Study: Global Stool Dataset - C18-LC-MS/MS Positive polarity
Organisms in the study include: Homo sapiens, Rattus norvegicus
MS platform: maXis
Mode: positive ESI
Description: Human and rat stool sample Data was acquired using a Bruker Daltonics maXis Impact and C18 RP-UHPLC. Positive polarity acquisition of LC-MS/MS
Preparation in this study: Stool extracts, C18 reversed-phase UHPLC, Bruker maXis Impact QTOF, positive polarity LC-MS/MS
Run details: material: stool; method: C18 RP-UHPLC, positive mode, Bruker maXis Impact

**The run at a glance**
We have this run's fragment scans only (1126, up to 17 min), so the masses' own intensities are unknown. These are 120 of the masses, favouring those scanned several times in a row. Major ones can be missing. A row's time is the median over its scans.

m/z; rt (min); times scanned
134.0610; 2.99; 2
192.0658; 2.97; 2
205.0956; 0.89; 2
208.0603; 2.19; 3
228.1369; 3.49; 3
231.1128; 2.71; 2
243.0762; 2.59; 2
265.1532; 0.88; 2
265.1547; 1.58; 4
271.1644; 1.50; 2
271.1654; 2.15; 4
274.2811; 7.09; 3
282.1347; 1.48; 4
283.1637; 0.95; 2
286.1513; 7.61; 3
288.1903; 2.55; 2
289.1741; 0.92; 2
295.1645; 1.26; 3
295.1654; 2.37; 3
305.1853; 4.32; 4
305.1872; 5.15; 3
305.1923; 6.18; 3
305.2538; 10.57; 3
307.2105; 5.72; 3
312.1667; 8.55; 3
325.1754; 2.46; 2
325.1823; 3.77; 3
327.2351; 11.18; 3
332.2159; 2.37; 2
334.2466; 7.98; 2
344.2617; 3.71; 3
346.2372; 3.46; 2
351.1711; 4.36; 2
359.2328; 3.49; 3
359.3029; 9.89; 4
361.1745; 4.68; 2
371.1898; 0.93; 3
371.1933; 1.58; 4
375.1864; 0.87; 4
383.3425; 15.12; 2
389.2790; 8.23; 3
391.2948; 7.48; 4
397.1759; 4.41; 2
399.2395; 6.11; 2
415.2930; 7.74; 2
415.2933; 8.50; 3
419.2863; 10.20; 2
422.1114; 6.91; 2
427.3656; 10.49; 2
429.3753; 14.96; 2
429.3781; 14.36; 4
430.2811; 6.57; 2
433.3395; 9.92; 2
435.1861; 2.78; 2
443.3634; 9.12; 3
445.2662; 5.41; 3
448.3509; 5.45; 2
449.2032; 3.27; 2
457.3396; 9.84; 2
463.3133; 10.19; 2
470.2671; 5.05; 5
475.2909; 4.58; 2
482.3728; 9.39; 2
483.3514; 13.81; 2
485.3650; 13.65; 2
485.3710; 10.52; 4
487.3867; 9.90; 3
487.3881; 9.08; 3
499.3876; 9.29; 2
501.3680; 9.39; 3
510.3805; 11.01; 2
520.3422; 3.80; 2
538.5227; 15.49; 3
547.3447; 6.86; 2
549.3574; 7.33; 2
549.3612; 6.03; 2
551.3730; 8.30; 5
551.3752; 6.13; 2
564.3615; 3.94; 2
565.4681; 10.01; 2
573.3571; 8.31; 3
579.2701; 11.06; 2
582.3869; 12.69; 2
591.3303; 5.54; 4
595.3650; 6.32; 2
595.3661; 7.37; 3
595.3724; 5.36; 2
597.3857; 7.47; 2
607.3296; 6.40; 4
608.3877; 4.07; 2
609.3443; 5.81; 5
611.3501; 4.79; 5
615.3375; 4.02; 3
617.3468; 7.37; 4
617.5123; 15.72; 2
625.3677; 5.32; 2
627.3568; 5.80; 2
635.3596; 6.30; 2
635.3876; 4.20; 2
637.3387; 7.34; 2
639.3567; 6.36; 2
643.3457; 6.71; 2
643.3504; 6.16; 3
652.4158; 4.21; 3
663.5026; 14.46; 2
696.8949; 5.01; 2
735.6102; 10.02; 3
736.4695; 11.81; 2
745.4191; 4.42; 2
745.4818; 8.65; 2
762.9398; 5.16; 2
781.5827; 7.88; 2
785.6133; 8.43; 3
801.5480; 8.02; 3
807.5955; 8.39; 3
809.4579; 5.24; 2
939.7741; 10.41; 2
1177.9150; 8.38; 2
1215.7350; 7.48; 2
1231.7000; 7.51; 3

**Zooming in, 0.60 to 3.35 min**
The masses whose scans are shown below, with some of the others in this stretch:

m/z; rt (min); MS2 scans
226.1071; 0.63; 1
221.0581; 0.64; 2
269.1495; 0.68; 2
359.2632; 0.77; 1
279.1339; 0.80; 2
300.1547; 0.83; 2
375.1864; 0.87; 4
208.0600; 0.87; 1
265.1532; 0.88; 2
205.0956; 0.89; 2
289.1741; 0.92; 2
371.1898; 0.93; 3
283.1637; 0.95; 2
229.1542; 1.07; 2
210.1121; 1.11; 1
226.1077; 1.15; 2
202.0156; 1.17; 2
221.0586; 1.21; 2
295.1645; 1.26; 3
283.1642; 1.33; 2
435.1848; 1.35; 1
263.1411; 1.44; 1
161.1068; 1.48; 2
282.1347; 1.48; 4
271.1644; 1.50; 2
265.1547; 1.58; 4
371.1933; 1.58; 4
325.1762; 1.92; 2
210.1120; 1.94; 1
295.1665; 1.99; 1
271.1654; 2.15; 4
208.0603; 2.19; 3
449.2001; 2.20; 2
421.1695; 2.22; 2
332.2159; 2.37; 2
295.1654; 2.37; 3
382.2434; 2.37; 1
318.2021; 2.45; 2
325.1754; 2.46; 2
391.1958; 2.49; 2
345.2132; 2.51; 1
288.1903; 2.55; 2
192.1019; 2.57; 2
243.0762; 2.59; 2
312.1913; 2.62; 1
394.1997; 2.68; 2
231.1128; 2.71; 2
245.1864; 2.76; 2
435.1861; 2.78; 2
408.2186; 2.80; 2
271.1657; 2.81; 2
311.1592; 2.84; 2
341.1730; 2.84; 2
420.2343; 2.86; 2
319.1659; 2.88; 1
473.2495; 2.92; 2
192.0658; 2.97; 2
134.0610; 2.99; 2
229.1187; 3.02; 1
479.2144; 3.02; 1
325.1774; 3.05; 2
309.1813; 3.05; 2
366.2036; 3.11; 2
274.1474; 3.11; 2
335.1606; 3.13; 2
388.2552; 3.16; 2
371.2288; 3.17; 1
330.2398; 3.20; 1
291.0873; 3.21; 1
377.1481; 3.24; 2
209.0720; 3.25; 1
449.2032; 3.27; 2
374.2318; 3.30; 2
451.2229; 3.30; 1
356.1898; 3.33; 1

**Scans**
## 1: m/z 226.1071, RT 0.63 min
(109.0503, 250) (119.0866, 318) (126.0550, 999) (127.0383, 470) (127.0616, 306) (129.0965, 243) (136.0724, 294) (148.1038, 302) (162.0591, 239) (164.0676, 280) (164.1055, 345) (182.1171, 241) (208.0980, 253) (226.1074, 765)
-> Likely formula C11H15NO4 ([M+H]+, ion C11H16NO4+).

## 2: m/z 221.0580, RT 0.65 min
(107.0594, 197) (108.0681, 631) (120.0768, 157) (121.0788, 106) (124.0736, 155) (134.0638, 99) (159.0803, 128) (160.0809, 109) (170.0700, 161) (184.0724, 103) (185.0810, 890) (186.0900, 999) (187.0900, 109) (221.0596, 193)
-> Likely formula C10H9ClN4 ([M+H]+, ion C10H10ClN4+). This scan alone may not settle the call. Estimated probability 0.87.
Structure candidates for C10H9ClN4 [M+H]+, most likely first: 4-N-(6-chloropyridazin-3-yl)benzene-1,4-diamine, Nc1ccc(Nc2ccc(Cl)nn2)cc1 23%; 4-N-(5-chloropyrimidin-2-yl)benzene-1,4-diamine, Nc1ccc(Nc2ncc(Cl)cn2)cc1 3%; Nc1ccc(Nc2nccc(Cl)n2)cc1 (in silico) 3%; other 71%
Peak formulas, by exact mass: 221.0596 C10H10ClN4+ precursor; 185.0810 C10H9N4+ loss of HCl; 170.0700 C10H8N3+ loss of H2ClN; 107.0594 C6H7N2+

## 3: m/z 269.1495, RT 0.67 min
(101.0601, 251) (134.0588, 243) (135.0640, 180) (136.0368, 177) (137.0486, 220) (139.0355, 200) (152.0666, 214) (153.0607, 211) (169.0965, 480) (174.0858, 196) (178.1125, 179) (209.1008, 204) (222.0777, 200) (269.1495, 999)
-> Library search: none. Formula candidates: C13H21N2O4+, score 0.12.

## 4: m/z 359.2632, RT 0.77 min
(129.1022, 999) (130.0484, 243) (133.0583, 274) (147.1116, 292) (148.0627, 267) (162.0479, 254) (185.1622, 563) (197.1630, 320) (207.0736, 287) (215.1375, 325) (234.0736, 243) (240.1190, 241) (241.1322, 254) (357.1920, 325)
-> Tentative composition C17H35N4O4+. This scan alone may not settle the call.

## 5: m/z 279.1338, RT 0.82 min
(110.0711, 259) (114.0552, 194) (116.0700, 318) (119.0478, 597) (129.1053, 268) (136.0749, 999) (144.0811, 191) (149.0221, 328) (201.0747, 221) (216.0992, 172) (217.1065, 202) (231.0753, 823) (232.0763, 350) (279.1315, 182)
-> Likely formula C14H18N2O4 ([M+H]+, ion C14H19N2O4+). Estimated probability 0.75. Likely class: Carboxylic acids and derivatives. This scan alone may not settle the call.
Peak formulas, by exact mass: 279.1315 C14H19N2O4+ precursor; 231.0753 C12H11N2O3+; 149.0221 C8H5O3+; 144.0811 C10H10N+; 136.0749 C8H10NO+; 119.0478 C8H7O+; 116.0700 C5H10NO2+; 114.0552 C5H8NO2+

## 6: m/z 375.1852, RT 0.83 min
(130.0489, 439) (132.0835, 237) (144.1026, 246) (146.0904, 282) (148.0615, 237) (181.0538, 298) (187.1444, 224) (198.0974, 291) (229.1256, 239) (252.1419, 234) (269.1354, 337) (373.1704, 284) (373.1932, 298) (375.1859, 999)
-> Likely formula C15H26N4O7 ([M+H]+, ion C15H27N4O7+). This scan alone may not settle the call. Estimated probability 0.87.
Structure candidates for C15H26N4O7 [M+H]+, most likely first: Asn-Glu-Leu, CC(C)CC(NC(=O)C(CCC(=O)O)NC(=O)C(N)CC(N)=O)C(=O)O 11%; Asn-Glu-Ile, CCC(C)C(NC(=O)C(CCC(=O)O)NC(=O)C(N)CC(N)=O)C(=O)O 7%; other 82%
Peak formulas, by exact mass: 375.1859 C15H27N4O7+ precursor; 198.0974 C6H16NO6+; 187.1444 C9H19N2O2+; 144.1026 C7H14NO2+; 130.0489 C5H8NO3+

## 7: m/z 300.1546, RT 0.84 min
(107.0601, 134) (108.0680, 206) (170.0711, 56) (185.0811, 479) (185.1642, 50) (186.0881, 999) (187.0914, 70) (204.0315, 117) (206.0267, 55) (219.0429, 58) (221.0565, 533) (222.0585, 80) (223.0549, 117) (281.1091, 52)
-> Tentative composition C13H22N3O5+. This ion alone may not settle the call. Estimated probability 0.54.
Peak formulas, by exact mass: 185.1642 C10H21N2O+; 185.0811 C9H13O4+; 170.0711 C10H8N3+; 107.0601 C6H7N2+

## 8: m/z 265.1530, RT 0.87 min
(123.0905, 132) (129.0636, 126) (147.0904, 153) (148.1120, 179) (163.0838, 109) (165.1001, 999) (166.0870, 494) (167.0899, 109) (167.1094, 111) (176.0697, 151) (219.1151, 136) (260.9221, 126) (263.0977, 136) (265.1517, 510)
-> Tentative composition C14H21N2O3+. This scan alone may not settle the call. Much of the strong signal is not assigned to this ion.

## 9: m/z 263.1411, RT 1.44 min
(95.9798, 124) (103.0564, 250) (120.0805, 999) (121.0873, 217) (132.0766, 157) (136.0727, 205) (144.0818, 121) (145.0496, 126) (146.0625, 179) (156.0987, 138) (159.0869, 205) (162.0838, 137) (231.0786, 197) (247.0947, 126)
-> Tentative composition C14H19N2O3+. This scan alone may not settle the call.

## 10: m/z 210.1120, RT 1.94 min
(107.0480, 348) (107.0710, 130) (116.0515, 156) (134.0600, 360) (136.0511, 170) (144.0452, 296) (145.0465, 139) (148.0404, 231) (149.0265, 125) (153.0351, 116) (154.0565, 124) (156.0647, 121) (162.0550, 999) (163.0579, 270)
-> Likely formula C11H15NO3 ([M+H]+, ion C11H16NO3+). Estimated probability 0.75.
Peak formulas, by exact mass: 162.0550 C9H8NO2+; 156.0647 C7H10NO3+ loss of C4H6; 144.0452 C9H6NO+; 134.0600 C8H8NO+ loss of C3H8O2; 107.0710 C4H11O3+; 107.0480 C7H7O+

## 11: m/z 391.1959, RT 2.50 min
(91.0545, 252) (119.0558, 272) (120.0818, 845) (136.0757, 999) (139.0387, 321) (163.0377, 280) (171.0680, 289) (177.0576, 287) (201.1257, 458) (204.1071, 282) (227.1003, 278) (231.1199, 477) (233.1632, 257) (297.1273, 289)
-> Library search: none. No formula scored well. Fragments with one fitting formula: 91.0545 C7H7+.

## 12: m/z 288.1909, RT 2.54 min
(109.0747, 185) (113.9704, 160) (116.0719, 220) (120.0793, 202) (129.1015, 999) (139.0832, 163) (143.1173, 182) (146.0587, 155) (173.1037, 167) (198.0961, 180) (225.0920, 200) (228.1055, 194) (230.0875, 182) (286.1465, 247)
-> The ion is C13H26N3O4+. This scan alone may not settle the call. Much of the strong signal is not assigned to this ion.

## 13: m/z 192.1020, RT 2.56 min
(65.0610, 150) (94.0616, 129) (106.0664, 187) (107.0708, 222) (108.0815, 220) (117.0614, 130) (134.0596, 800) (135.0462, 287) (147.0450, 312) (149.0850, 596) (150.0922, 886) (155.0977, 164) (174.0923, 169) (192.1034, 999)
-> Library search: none. No formula scored well. Losses from the precursor: H2O to 174.0923, C2H2O to 150.0922, C2H7N to 147.0450. Fragments with one fitting formula: 150.0922 C9H12NO+, 108.0815 C7H10N+.

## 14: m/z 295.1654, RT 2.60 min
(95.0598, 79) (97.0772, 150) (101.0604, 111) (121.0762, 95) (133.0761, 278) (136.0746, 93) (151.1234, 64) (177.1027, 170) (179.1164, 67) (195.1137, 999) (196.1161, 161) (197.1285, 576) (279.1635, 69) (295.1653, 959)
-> The ion is C15H23N2O4+. This scan alone may not settle the call. Estimated probability 0.95.
Peak formulas, by exact mass: 295.1653 C15H23N2O4+ precursor; 197.1285 C10H17N2O2+ loss of C5H6O2; 195.1137 C10H15N2O2+; 179.1164 C10H15N2O+; 177.1027 C10H13N2O+; 151.1234 C9H15N2+; 136.0746 C8H10NO+; 133.0761 C8H9N2+; 121.0762 C7H9N2+; 101.0604 C5H9O2+; 95.0598 C5H7N2+

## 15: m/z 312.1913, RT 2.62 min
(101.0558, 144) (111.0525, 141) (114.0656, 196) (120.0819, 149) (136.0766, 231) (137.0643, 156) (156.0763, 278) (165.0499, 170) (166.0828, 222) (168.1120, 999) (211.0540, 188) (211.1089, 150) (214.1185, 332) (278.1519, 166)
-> Likely formula C15H25N3O4 ([M+H]+, ion C15H26N3O4+). This scan alone may not settle the call. Estimated probability 0.77.
Peak formulas, by exact mass: 214.1185 C9H16N3O3+ loss of C6H10O; 211.1089 C10H15N2O3+; 168.1120 C8H14N3O+; 166.0828 C4H12N3O4+; 156.0763 C6H10N3O2+; 136.0766 C8H10NO+; 114.0656 C4H8N3O+

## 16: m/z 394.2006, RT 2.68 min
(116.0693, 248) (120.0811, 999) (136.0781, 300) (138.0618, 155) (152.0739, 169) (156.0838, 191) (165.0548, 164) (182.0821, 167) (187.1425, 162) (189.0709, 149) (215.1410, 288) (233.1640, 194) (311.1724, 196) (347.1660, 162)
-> Likely formula C19H27N3O6 ([M+H]+, ion C19H28N3O6+). This scan alone may not settle the call. Estimated probability 0.77.
Structure candidates for C19H27N3O6 [M+H]+, most likely first: Leu-Phe-Asp, CC(C)CC(N)C(=O)NC(Cc1ccccc1)C(=O)NC(CC(=O)O)C(=O)O 5%; Phe-Leu-Asp, CC(C)CC(NC(=O)C(N)Cc1ccccc1)C(=O)NC(CC(=O)O)C(=O)O 3%; Phe-Glu-Val, CC(C)C(NC(=O)C(CCC(=O)O)NC(=O)C(N)Cc1ccccc1)C(=O)O 3%; other 89%
Peak formulas, by exact mass: 233.1640 C14H21N2O+; 189.0709 C15H9+; 187.1425 C9H19N2O2+; 182.0821 C9H12NO3+; 165.0548 C9H9O3+; 120.0811 C8H10N+; 116.0693 C5H10NO2+

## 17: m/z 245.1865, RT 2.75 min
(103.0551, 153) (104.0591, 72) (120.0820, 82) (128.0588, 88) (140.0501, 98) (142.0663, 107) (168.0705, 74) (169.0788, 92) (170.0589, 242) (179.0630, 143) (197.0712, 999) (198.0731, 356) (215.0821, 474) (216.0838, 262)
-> Tentative composition C12H25N2O3+. This scan alone may not settle the call. Much of the strong signal is not assigned to this ion.

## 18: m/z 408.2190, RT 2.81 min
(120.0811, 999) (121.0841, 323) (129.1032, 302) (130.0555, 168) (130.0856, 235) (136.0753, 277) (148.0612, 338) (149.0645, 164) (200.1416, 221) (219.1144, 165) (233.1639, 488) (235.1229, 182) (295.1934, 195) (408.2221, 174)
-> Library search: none. No formula scored well. Fragments with one fitting formula: 129.1032 C6H13N2O+, 120.0811 C8H10N+.

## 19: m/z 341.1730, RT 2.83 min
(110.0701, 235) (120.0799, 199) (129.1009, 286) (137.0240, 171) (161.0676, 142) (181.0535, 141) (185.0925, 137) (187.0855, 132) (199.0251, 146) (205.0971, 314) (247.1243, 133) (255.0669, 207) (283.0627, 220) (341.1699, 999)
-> Tentative composition C16H25N2O6+. This scan alone may not settle the call.

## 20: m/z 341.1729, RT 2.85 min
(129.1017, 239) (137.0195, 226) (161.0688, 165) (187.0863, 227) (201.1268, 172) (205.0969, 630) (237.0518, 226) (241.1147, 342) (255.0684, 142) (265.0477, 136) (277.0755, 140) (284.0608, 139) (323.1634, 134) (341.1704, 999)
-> Tentative composition C16H25N2O6+. This scan alone may not settle the call.

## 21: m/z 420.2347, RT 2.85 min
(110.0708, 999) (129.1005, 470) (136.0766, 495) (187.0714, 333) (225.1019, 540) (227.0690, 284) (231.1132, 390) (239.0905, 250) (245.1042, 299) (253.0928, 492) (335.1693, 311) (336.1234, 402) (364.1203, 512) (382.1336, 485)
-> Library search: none. No formula scored well. Fragments with one fitting formula: 136.0766 C8H10NO+.

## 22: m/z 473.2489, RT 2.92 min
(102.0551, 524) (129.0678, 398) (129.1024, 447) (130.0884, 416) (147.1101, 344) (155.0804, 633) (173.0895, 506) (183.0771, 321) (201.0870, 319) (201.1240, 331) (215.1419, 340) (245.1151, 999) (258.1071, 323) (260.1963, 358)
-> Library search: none. No formula scored well. Fragments with one fitting formula: 102.0551 C4H8NO2+.

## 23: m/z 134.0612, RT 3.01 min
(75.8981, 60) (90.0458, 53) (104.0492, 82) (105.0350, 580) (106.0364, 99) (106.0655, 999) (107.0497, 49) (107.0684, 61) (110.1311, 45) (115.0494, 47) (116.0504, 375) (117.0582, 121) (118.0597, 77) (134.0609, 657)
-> Likely formula C8H7NO ([M+H]+, ion C8H8NO+). This scan alone may not settle the call. Estimated probability 0.85.
Structure candidates for C8H7NO [M+H]+, most likely first: 2-Oxindole, O=C1Cc2ccccc2N1 15%; 3-hydroxyindole, Oc1c[nH]c2ccccc12 3%; other 82%
Peak formulas, by exact mass: 134.0609 C8H8NO+ precursor; 116.0504 C8H6N+ loss of H2O; 107.0497 C7H7O+ loss of HCN; 106.0655 C7H8N+ loss of CO; 104.0492 C7H6N+ loss of CH2O

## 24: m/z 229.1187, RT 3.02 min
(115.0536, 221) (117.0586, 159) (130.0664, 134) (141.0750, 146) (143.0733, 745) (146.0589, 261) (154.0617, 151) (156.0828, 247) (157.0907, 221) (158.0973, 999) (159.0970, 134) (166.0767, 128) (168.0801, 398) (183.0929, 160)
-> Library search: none. No formula scored well.

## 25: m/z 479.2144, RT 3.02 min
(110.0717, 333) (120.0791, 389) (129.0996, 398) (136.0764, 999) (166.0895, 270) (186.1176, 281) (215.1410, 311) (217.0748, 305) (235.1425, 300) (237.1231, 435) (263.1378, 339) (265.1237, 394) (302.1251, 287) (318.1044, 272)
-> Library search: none. No formula scored well. Fragments with one fitting formula: 136.0764 C8H10NO+.

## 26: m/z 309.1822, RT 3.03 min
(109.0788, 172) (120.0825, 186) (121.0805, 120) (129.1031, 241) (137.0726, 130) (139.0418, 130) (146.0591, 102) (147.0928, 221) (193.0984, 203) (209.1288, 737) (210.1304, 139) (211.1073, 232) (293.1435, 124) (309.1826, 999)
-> Tentative composition C16H25N2O4+. This scan alone may not settle the call. Estimated probability 0.78.
Peak formulas, by exact mass: 309.1826 C16H25N2O4+ precursor; 211.1073 C10H15N2O3+ loss of C6H10O; 209.1288 C11H17N2O2+; 146.0591 C9H8NO+; 129.1031 C6H13N2O+

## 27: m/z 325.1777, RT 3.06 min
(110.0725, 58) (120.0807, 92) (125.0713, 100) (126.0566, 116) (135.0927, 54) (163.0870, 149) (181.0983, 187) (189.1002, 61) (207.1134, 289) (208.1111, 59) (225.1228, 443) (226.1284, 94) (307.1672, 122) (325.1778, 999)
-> Tentative composition C16H25N2O5+. This scan alone may not settle the call. Estimated probability 0.74.
Peak formulas, by exact mass: 325.1778 C16H25N2O5+ precursor; 225.1228 C11H17N2O3+; 208.1111 C15H14N+; 207.1134 C11H15N2O2+; 189.1002 C11H13N2O+; 163.0870 C9H11N2O+; 135.0927 C8H11N2+; 125.0713 C6H9N2O+; 120.0807 C8H10N+

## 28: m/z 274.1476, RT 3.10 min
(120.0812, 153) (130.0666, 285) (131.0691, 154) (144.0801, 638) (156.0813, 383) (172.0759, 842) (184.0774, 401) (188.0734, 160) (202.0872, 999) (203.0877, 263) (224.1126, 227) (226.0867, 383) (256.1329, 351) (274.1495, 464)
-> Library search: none. No formula scored well.

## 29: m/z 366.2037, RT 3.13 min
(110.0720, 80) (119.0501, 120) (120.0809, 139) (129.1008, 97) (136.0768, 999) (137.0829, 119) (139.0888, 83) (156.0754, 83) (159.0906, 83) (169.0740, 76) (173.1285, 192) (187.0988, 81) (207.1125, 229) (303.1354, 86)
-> Likely formula C18H27N3O5 ([M+H]+, ion C18H28N3O5+).

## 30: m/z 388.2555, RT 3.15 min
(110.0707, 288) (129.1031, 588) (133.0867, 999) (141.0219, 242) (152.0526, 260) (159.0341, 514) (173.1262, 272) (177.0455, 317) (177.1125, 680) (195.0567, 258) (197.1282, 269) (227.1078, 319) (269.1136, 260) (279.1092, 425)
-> Tentative composition C16H38NO9+. This scan alone may not settle the call. Much of the strong signal is not assigned to this ion.

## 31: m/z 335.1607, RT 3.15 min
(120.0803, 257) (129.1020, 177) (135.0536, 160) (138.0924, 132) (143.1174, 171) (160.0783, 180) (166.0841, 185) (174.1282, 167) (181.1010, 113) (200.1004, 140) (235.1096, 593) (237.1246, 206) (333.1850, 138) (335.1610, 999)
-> Tentative composition C17H23N2O5+. This scan alone may not settle the call.

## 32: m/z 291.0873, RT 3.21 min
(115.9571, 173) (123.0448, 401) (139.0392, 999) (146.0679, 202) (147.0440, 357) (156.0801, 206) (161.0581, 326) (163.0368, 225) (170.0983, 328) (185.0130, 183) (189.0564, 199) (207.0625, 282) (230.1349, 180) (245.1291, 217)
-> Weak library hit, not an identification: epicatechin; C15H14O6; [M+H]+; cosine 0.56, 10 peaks. No formula scored well. Fragments with one fitting formula: 156.0801 C11H10N+, 123.0448 C7H7O2+.

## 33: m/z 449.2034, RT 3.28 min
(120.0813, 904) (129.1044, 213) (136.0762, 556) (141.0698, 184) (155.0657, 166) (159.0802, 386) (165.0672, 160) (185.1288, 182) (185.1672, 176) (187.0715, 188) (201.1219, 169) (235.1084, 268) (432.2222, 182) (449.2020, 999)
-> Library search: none. No formula scored well. Fragments with one fitting formula: 141.0698 C11H9+, 136.0762 C8H10NO+, 120.0813 C8H10N+.

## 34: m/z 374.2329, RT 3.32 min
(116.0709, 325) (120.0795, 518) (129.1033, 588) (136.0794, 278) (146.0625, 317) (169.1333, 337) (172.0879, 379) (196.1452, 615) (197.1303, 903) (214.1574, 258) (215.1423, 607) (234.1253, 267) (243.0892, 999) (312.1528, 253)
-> Tentative composition C22H32NO4+. Estimated probability 0.74.
Peak formulas, by exact mass: 215.1423 C15H19O+; 214.1574 C15H20N+; 197.1303 C15H17+; 120.0795 C8H10N+; 116.0709 C5H10NO2+

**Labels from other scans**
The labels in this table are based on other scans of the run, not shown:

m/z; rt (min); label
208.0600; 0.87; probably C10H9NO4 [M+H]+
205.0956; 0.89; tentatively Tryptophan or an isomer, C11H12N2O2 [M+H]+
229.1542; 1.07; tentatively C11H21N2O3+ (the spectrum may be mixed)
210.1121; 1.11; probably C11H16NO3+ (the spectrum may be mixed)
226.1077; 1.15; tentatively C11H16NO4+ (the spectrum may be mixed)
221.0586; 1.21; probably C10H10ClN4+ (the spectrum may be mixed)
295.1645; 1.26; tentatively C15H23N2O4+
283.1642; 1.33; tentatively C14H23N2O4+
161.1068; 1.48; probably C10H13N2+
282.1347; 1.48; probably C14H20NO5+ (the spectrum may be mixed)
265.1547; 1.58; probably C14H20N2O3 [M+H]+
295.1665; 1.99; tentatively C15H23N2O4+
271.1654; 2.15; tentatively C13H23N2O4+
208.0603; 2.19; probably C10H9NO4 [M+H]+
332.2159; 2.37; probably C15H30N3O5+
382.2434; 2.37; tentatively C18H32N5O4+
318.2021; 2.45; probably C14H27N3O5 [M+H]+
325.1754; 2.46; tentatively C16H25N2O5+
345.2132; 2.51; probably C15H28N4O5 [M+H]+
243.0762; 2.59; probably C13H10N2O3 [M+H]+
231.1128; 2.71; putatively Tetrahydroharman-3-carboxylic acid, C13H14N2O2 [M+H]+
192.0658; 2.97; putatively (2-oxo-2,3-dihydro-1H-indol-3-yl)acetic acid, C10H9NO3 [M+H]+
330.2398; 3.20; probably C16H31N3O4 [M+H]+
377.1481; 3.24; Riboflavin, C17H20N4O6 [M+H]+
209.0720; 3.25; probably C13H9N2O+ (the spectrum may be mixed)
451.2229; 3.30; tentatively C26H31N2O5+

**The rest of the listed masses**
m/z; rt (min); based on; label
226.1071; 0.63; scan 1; probably C11H15NO4 [M+H]+
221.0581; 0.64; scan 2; probably C10H9ClN4 [M+H]+
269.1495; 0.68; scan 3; not assigned
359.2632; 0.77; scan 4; tentatively C17H35N4O4+
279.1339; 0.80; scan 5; probably C14H18N2O4 [M+H]+
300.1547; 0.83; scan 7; tentatively C13H22N3O5+
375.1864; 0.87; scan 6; probably C15H26N4O7 [M+H]+
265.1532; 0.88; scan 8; tentatively C14H21N2O3+ (the spectrum may be mixed)
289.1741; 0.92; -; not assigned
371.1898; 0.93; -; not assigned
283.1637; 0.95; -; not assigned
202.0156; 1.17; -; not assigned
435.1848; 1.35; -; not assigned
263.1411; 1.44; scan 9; tentatively C14H19N2O3+
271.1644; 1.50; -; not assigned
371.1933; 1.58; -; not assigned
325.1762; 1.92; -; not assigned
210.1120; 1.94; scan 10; probably C11H15NO3 [M+H]+
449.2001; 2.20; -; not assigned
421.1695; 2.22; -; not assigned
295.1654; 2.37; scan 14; probably C15H23N2O4+
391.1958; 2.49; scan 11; not assigned
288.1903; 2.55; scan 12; probably C13H26N3O4+ (the spectrum may be mixed)
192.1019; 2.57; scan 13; not assigned
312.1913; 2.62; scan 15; probably C15H25N3O4 [M+H]+
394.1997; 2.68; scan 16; probably C19H27N3O6 [M+H]+
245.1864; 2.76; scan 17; tentatively C12H25N2O3+ (the spectrum may be mixed)
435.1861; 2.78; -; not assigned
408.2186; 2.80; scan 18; not assigned
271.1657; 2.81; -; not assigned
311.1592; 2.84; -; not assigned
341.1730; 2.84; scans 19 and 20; tentatively C16H25N2O6+
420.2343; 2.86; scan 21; not assigned
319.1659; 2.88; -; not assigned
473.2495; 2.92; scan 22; not assigned
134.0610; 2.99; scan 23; probably C8H7NO [M+H]+
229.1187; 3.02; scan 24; not assigned
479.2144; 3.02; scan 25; not assigned
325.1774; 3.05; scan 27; tentatively C16H25N2O5+
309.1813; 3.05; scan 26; tentatively C16H25N2O4+
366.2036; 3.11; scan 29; probably C18H27N3O5 [M+H]+
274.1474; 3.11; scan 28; not assigned
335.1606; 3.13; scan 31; tentatively C17H23N2O5+
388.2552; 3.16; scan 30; tentatively C16H38NO9+ (the spectrum may be mixed)
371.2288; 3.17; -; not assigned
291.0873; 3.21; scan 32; not assigned
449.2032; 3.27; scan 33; not assigned
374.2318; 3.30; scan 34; tentatively C22H32NO4+
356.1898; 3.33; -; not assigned